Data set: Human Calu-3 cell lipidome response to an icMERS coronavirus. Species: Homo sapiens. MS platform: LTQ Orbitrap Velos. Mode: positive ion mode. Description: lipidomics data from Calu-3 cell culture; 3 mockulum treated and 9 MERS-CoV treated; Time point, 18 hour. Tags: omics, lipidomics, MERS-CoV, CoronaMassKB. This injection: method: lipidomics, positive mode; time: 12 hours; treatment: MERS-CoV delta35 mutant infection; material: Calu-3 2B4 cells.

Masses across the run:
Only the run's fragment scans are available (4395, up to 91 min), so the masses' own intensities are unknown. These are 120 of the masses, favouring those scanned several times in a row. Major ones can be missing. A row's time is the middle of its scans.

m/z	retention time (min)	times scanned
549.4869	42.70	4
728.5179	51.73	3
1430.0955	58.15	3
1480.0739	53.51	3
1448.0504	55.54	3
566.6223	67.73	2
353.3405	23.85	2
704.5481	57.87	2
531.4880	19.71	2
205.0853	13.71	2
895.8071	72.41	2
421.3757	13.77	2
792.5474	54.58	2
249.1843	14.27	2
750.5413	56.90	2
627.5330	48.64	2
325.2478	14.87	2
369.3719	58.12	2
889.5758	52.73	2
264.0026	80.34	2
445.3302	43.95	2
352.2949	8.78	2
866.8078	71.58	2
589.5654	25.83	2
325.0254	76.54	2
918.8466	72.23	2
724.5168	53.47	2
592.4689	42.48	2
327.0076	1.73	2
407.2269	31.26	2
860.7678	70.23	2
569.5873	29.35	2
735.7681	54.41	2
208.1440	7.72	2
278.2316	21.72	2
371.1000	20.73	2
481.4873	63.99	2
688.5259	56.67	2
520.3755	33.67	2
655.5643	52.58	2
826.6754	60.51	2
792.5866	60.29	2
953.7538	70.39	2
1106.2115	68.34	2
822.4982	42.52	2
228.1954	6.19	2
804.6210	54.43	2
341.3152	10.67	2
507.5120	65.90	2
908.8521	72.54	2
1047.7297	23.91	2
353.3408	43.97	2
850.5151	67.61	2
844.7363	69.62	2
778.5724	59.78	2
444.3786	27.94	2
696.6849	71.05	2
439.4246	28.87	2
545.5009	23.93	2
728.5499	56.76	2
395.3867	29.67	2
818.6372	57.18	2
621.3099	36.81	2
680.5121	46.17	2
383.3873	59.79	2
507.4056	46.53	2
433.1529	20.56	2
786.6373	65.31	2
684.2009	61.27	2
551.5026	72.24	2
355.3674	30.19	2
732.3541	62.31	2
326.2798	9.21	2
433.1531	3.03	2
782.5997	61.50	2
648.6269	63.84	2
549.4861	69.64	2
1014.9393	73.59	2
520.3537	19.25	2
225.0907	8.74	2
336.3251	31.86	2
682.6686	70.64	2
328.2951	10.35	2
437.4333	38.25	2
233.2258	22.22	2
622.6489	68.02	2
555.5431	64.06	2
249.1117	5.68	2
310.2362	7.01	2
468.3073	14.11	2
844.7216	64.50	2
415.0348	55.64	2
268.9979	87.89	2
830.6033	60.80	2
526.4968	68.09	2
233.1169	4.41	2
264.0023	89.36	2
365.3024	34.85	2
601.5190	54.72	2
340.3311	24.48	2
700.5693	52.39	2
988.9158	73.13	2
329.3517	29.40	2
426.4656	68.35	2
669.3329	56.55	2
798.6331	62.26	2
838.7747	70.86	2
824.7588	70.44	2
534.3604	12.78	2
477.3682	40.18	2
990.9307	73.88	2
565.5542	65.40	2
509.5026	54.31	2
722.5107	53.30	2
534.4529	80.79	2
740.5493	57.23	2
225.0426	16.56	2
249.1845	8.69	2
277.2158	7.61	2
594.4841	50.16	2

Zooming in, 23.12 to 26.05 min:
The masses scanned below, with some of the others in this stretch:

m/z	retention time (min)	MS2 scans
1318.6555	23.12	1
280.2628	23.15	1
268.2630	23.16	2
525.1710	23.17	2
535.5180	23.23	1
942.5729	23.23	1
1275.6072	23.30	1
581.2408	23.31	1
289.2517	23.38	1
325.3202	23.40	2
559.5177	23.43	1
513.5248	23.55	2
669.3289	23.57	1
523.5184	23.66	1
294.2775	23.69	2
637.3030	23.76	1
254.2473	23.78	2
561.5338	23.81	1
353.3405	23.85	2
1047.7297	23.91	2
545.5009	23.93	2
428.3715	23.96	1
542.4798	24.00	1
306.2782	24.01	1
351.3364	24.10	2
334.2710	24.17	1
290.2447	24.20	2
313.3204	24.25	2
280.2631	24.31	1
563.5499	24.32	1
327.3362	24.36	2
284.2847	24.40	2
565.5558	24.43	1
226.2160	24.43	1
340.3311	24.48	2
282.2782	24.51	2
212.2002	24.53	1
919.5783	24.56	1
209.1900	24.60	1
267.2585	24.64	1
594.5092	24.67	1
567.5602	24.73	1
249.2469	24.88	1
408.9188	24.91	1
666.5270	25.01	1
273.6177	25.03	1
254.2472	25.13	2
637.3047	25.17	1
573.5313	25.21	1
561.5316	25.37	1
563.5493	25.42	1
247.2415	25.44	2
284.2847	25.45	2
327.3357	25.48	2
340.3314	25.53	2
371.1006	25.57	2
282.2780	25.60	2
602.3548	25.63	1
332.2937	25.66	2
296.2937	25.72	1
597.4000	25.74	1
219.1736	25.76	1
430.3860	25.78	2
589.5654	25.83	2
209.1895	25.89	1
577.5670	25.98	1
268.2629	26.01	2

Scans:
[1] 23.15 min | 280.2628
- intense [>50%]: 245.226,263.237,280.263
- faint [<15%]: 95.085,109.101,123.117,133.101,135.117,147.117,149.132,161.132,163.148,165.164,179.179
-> Ion formula C18H34NO+; adduct and structure open. Likely class: Fatty Acyls.
Peak assignments:
  280.263 C18H34NO+ precursor
  263.237 C18H31O+ loss of NH3
  245.226 C18H29+ loss of H2O + NH3
  179.179 C13H23+
  165.164 C12H21+
  163.148 C12H19+
  149.132 C11H17+
  147.117 C11H15+
  135.117 C10H15+
  133.101 C10H13+
  123.117 C9H15+
  109.101 C8H13+
  95.085 C7H11+

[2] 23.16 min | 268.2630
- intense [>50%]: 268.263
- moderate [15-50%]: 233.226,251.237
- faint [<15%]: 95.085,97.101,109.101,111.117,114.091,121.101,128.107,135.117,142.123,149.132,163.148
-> Tentatively the lipid FA 17:1 amide (C17H33NO, [M+H]+).
Peak assignments:
  268.263 C17H34NO+ precursor
  251.237 C17H31O+ loss of NH3
  233.226 C17H29+ loss of H2O + NH3
  142.123 C8H16NO+
  135.117 C10H15+
  128.107 C7H14NO+
  121.101 C9H13+
  114.091 C6H12NO+
  111.117 C8H15+
  109.101 C8H13+
  97.101 C7H13+
  95.085 C7H11+

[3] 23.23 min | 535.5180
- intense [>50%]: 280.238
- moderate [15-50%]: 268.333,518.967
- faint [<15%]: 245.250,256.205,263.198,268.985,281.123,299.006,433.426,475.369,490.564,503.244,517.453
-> Best ion formula, uncertain: C34H67N2O2+. This ion alone may not settle the call.

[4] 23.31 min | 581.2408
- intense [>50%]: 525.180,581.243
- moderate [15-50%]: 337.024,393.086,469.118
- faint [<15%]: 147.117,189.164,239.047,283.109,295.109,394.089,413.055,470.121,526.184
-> Neutral losses: C4H8 to 525.180. By mass alone: 147.117 C11H15+.

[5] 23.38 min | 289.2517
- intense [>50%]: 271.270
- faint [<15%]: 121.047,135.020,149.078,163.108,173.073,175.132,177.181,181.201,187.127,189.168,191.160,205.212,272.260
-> Ion formula C20H33O+; adduct and structure open. This scan alone may not settle the call. Some main peaks are unassigned, so the spectrum may be mixed.

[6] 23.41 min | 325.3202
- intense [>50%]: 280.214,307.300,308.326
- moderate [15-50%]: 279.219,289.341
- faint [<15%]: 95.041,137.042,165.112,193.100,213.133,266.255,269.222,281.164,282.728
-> Best ion formula, uncertain: C20H41N2O+. This scan alone may not settle the call. Some main peaks are unassigned, so the spectrum may be mixed.

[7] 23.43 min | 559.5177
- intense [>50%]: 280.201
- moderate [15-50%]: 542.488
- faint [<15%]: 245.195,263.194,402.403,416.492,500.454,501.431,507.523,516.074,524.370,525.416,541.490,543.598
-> Ion formula C36H67N2O2+; adduct and structure open. This scan alone may not settle the call. Some main peaks are unassigned, so the spectrum may be mixed.

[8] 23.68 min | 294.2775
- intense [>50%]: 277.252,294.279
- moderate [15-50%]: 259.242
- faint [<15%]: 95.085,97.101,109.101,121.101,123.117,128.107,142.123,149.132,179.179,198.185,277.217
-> Ion formula C19H36NO+; adduct and structure open.
Peak assignments:
  294.279 C19H36NO+ precursor
  277.252 C19H33O+ loss of NH3
  259.242 C19H31+ loss of H2O + NH3
  198.185 C12H24NO+ loss of C7H12
  179.179 C13H23+
  149.132 C11H17+
  142.123 C8H16NO+
  128.107 C7H14NO+
  123.117 C9H15+
  121.101 C9H13+
  109.101 C8H13+
  97.101 C7H13+
  95.085 C7H11+

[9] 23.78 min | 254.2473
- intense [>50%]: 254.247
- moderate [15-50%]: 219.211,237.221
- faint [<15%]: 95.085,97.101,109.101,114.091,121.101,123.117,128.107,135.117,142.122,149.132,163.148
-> Likely formula C16H31NO ([M+H]+, ion C16H32NO+). Likely class: Fatty Acyls.
Peak assignments:
  254.247 C16H32NO+ precursor
  237.221 C16H29O+ loss of NH3
  219.211 C16H27+ loss of H2O + NH3
  142.122 C8H16NO+
  135.117 C10H15+
  128.107 C7H14NO+
  123.117 C9H15+
  121.101 C9H13+
  114.091 C6H12NO+
  109.101 C8H13+
  97.101 C7H13+
  95.085 C7H11+

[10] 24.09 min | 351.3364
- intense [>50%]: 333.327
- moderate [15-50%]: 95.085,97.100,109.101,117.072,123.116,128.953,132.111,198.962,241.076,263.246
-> Ion formula C22H43N2O+; adduct and structure open.
Peak assignments:
  333.327 C22H41N2+ loss of H2O
  123.116 C9H15+
  109.101 C8H13+
  97.100 C7H13+
  95.085 C7H11+

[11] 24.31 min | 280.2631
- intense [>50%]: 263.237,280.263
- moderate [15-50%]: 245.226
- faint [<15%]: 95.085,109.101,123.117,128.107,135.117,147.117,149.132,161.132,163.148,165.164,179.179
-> Ion formula C18H34NO+; adduct and structure open. Likely class: Fatty Acyls.
Peak assignments:
  280.263 C18H34NO+ precursor
  263.237 C18H31O+ loss of NH3
  245.226 C18H29+ loss of H2O + NH3
  179.179 C13H23+
  165.164 C12H21+
  163.148 C12H19+
  149.132 C11H17+
  147.117 C11H15+
  135.117 C10H15+
  128.107 C7H14NO+
  123.117 C9H15+
  109.101 C8H13+
  95.085 C7H11+

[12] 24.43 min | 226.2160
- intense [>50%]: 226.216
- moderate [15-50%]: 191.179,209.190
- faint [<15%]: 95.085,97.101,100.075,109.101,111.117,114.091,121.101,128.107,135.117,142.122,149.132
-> Ion formula C14H28NO+; adduct and structure open. Likely class: Fatty Acyls.
Peak assignments:
  226.216 C14H28NO+ precursor
  209.190 C14H25O+ loss of NH3
  191.179 C14H23+ loss of H2O + NH3
  149.132 C11H17+
  142.122 C8H16NO+ loss of C6H12
  128.107 C7H14NO+ loss of C7H14
  121.101 C9H13+
  114.091 C6H12NO+
  111.117 C8H15+
  109.101 C8H13+
  100.075 C5H10NO+
  97.101 C7H13+
  95.085 C7H11+

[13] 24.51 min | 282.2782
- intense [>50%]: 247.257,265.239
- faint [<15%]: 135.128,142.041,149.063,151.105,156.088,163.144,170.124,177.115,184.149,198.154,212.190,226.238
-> Ion formula C18H36NO+; adduct and structure open. This scan alone may not settle the call.

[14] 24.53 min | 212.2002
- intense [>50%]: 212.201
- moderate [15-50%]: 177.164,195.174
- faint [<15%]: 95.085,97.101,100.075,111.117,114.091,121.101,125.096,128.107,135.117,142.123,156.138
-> Level 3: related to the [M+H]+ ion of delta-Tridecalactone, CCCCCCCCC1CCCC(=O)O1, with +HN -O (-0.9840 Da). That gives C13H25NO ([M+H]+). Most simply O replaced by NH (such as acid to amide), position undetermined. The scaffold is a hypothesis.
Peak assignments:
  212.201 C13H26NO+ precursor
  195.174 C13H23O+ loss of NH3
  177.164 C13H21+ loss of H2O + NH3
  156.138 C9H18NO+ loss of C4H8
  142.123 C8H16NO+ loss of C5H10
  135.117 C10H15+
  128.107 C7H14NO+ loss of C6H12
  125.096 C8H13O+ loss of C5H13N
  114.091 C6H12NO+ loss of C7H14
  111.117 C8H15+
  100.075 C5H10NO+
  97.101 C7H13+
  95.085 C7H11+

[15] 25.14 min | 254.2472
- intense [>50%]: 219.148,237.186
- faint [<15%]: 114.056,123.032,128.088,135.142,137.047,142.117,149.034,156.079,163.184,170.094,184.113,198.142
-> Ion formula C16H32NO+; adduct and structure open. This scan alone may not settle the call. Some main peaks are unassigned, so the spectrum may be mixed.

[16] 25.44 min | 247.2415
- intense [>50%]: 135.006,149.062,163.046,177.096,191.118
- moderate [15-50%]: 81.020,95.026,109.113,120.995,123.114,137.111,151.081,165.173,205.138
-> Ion formula C18H31+; adduct and structure open. This scan alone may not settle the call. Some main peaks are unassigned, so the spectrum may be mixed.

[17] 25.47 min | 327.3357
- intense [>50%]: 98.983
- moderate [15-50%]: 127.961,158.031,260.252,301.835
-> Ion formula C20H43N2O+; adduct and structure open. This scan alone may not settle the call.

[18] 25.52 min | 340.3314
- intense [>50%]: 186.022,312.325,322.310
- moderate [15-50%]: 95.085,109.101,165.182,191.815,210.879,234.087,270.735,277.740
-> By mass alone: 109.101 C8H13+, 95.085 C7H11+.

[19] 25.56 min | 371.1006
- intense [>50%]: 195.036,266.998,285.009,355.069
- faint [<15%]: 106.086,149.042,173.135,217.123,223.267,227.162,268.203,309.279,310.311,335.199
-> Likely siloxane background ion.

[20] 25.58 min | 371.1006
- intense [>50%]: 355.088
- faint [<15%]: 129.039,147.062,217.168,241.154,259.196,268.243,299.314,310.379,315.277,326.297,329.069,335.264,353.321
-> Likely siloxane background ion. This scan alone may not settle the call.

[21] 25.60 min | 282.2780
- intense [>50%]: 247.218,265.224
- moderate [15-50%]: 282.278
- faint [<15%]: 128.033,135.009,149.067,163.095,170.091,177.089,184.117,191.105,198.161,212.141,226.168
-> Ion formula C18H36NO+; adduct and structure open. This scan alone may not settle the call. Some main peaks are unassigned, so the spectrum may be mixed.

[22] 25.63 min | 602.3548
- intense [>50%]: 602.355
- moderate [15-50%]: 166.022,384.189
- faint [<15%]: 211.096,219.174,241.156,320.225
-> [M+Na]+ of C34H49N3O5, probably Cn1c(=O)n(Cc2cc(C(C)(C)C)c(O)c(C(C)(C)C)c2)c(=O)n(Cc2cc(C(C)(C)C)c(O)c(C(C)(C)C)c2)c1=O. Likely class: Benzene and substituted derivatives.
Structure candidates for C34H49N3O5 [M+Na]+, most likely first:
  Cn1c(=O)n(Cc2cc(C(C)(C)C)c(O)c(C(C)(C)C)c2)c(=O)n(Cc2cc(C(C)(C)C)c(O)c(C(C)(C)C)c2)c1=O 0.77
  none of these 0.23
Peak assignments:
  602.355 C34H49N3NaO5+ precursor
  384.189 C19H27N3NaO4+
  241.156 C15H22NaO+
  219.174 C15H23O+ (piece *Cc1cc(C(C)(C)C)c(O)c(C(C)(C)C)c1)
  166.022 C4H5N3NaO3+

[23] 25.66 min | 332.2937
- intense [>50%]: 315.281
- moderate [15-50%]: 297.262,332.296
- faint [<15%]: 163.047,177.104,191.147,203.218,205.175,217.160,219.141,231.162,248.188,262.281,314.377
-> Ion formula C22H38NO+; adduct and structure open. This scan alone may not settle the call. Some main peaks are unassigned, so the spectrum may be mixed.

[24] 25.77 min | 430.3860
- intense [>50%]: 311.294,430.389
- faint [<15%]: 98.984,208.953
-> Best ion formula, uncertain: C25H52NO4+. This scan alone may not settle the call.
Peak assignments:
  430.389 C25H52NO4+ precursor
  311.294 C20H39O2+

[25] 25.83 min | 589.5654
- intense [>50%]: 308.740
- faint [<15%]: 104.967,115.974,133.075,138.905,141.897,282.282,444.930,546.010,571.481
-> Best ion formula, uncertain: C38H73N2O2+. This scan alone may not settle the call. Some main peaks are unassigned, so the spectrum may be mixed.

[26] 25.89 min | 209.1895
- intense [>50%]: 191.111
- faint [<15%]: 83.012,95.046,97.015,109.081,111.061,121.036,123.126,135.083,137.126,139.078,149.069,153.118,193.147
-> Best ion formula, uncertain: C14H25O+. This ion alone may not settle the call. Some main peaks are unassigned, so the spectrum may be mixed.

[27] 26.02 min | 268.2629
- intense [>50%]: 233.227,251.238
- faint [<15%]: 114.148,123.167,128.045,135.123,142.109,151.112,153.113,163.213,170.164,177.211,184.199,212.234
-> Ion formula C17H34NO+; adduct and structure open.

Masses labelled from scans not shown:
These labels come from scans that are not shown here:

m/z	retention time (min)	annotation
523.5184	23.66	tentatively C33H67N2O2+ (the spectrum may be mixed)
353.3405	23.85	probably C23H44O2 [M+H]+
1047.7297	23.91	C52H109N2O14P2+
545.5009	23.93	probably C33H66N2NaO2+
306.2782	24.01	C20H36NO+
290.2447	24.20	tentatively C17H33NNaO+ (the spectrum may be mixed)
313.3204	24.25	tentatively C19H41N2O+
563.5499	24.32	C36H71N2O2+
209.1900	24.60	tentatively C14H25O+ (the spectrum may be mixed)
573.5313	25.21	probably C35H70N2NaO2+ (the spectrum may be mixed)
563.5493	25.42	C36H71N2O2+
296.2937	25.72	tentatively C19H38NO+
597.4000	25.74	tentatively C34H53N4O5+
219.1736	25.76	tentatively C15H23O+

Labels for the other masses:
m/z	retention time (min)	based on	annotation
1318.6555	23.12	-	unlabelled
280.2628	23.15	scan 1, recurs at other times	C18H34NO+ (perhaps background, or a peak's tail)
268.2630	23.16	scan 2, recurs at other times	tentatively FA 17:1 amide, C17H33NO [M+H]+, usually a lab contaminant (perhaps background, or a peak's tail)
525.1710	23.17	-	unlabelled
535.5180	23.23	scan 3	tentatively C34H67N2O2+
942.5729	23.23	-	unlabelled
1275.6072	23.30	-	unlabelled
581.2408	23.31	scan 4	unlabelled
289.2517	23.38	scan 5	probably C20H33O+ (the spectrum may be mixed)
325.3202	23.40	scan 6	tentatively C20H41N2O+ (the spectrum may be mixed)
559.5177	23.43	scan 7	probably C36H67N2O2+ (the spectrum may be mixed)
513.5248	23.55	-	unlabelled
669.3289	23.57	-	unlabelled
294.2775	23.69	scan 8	C19H36NO+
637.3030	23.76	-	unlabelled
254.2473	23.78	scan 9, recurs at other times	probably C16H31NO [M+H]+ (perhaps background, or a peak's tail)
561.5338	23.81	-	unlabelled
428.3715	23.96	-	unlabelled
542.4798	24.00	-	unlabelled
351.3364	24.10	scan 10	C22H43N2O+
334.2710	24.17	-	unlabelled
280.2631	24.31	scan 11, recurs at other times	C18H34NO+ (perhaps background, or a peak's tail)
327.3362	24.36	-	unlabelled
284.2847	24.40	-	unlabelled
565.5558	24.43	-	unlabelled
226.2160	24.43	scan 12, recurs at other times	C14H28NO+ (perhaps background, or a peak's tail)
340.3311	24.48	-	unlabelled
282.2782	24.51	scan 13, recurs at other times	probably C18H36NO+ (perhaps background, or a peak's tail)
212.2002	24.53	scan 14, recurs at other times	probably C13H25NO [M+H]+ (perhaps background, or a peak's tail)
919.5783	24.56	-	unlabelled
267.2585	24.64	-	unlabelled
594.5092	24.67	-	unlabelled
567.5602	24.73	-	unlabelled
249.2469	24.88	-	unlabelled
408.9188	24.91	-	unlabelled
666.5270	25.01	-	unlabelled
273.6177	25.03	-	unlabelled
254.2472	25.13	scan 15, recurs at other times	probably C16H32NO+ (the spectrum may be mixed) (perhaps background, or a peak's tail)
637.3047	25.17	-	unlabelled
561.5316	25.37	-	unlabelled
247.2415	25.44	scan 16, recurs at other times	probably C18H31+ (the spectrum may be mixed) (perhaps background, or a peak's tail)
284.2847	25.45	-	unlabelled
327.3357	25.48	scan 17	probably C20H43N2O+
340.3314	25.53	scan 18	unlabelled
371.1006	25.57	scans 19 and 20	probably a siloxane background ion
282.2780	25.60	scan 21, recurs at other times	probably C18H36NO+ (the spectrum may be mixed) (perhaps background, or a peak's tail)
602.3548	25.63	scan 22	likely Cn1c(=O)n(Cc2cc(C(C)(C)C)c(O)c(C(C)(C)C)c2)c(=O)n(Cc2cc(C(C)(C)C)c(O)c(C(C)(C)C)c2)c1=O, C34H49N3O5 [M+Na]+, usually a lab contaminant
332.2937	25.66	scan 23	probably C22H38NO+ (the spectrum may be mixed)
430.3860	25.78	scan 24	tentatively C25H52NO4+
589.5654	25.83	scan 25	tentatively C38H73N2O2+ (the spectrum may be mixed)
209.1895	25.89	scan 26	tentatively C14H25O+ (the spectrum may be mixed)
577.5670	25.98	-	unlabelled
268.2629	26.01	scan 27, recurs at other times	probably C17H34NO+ (perhaps background, or a peak's tail)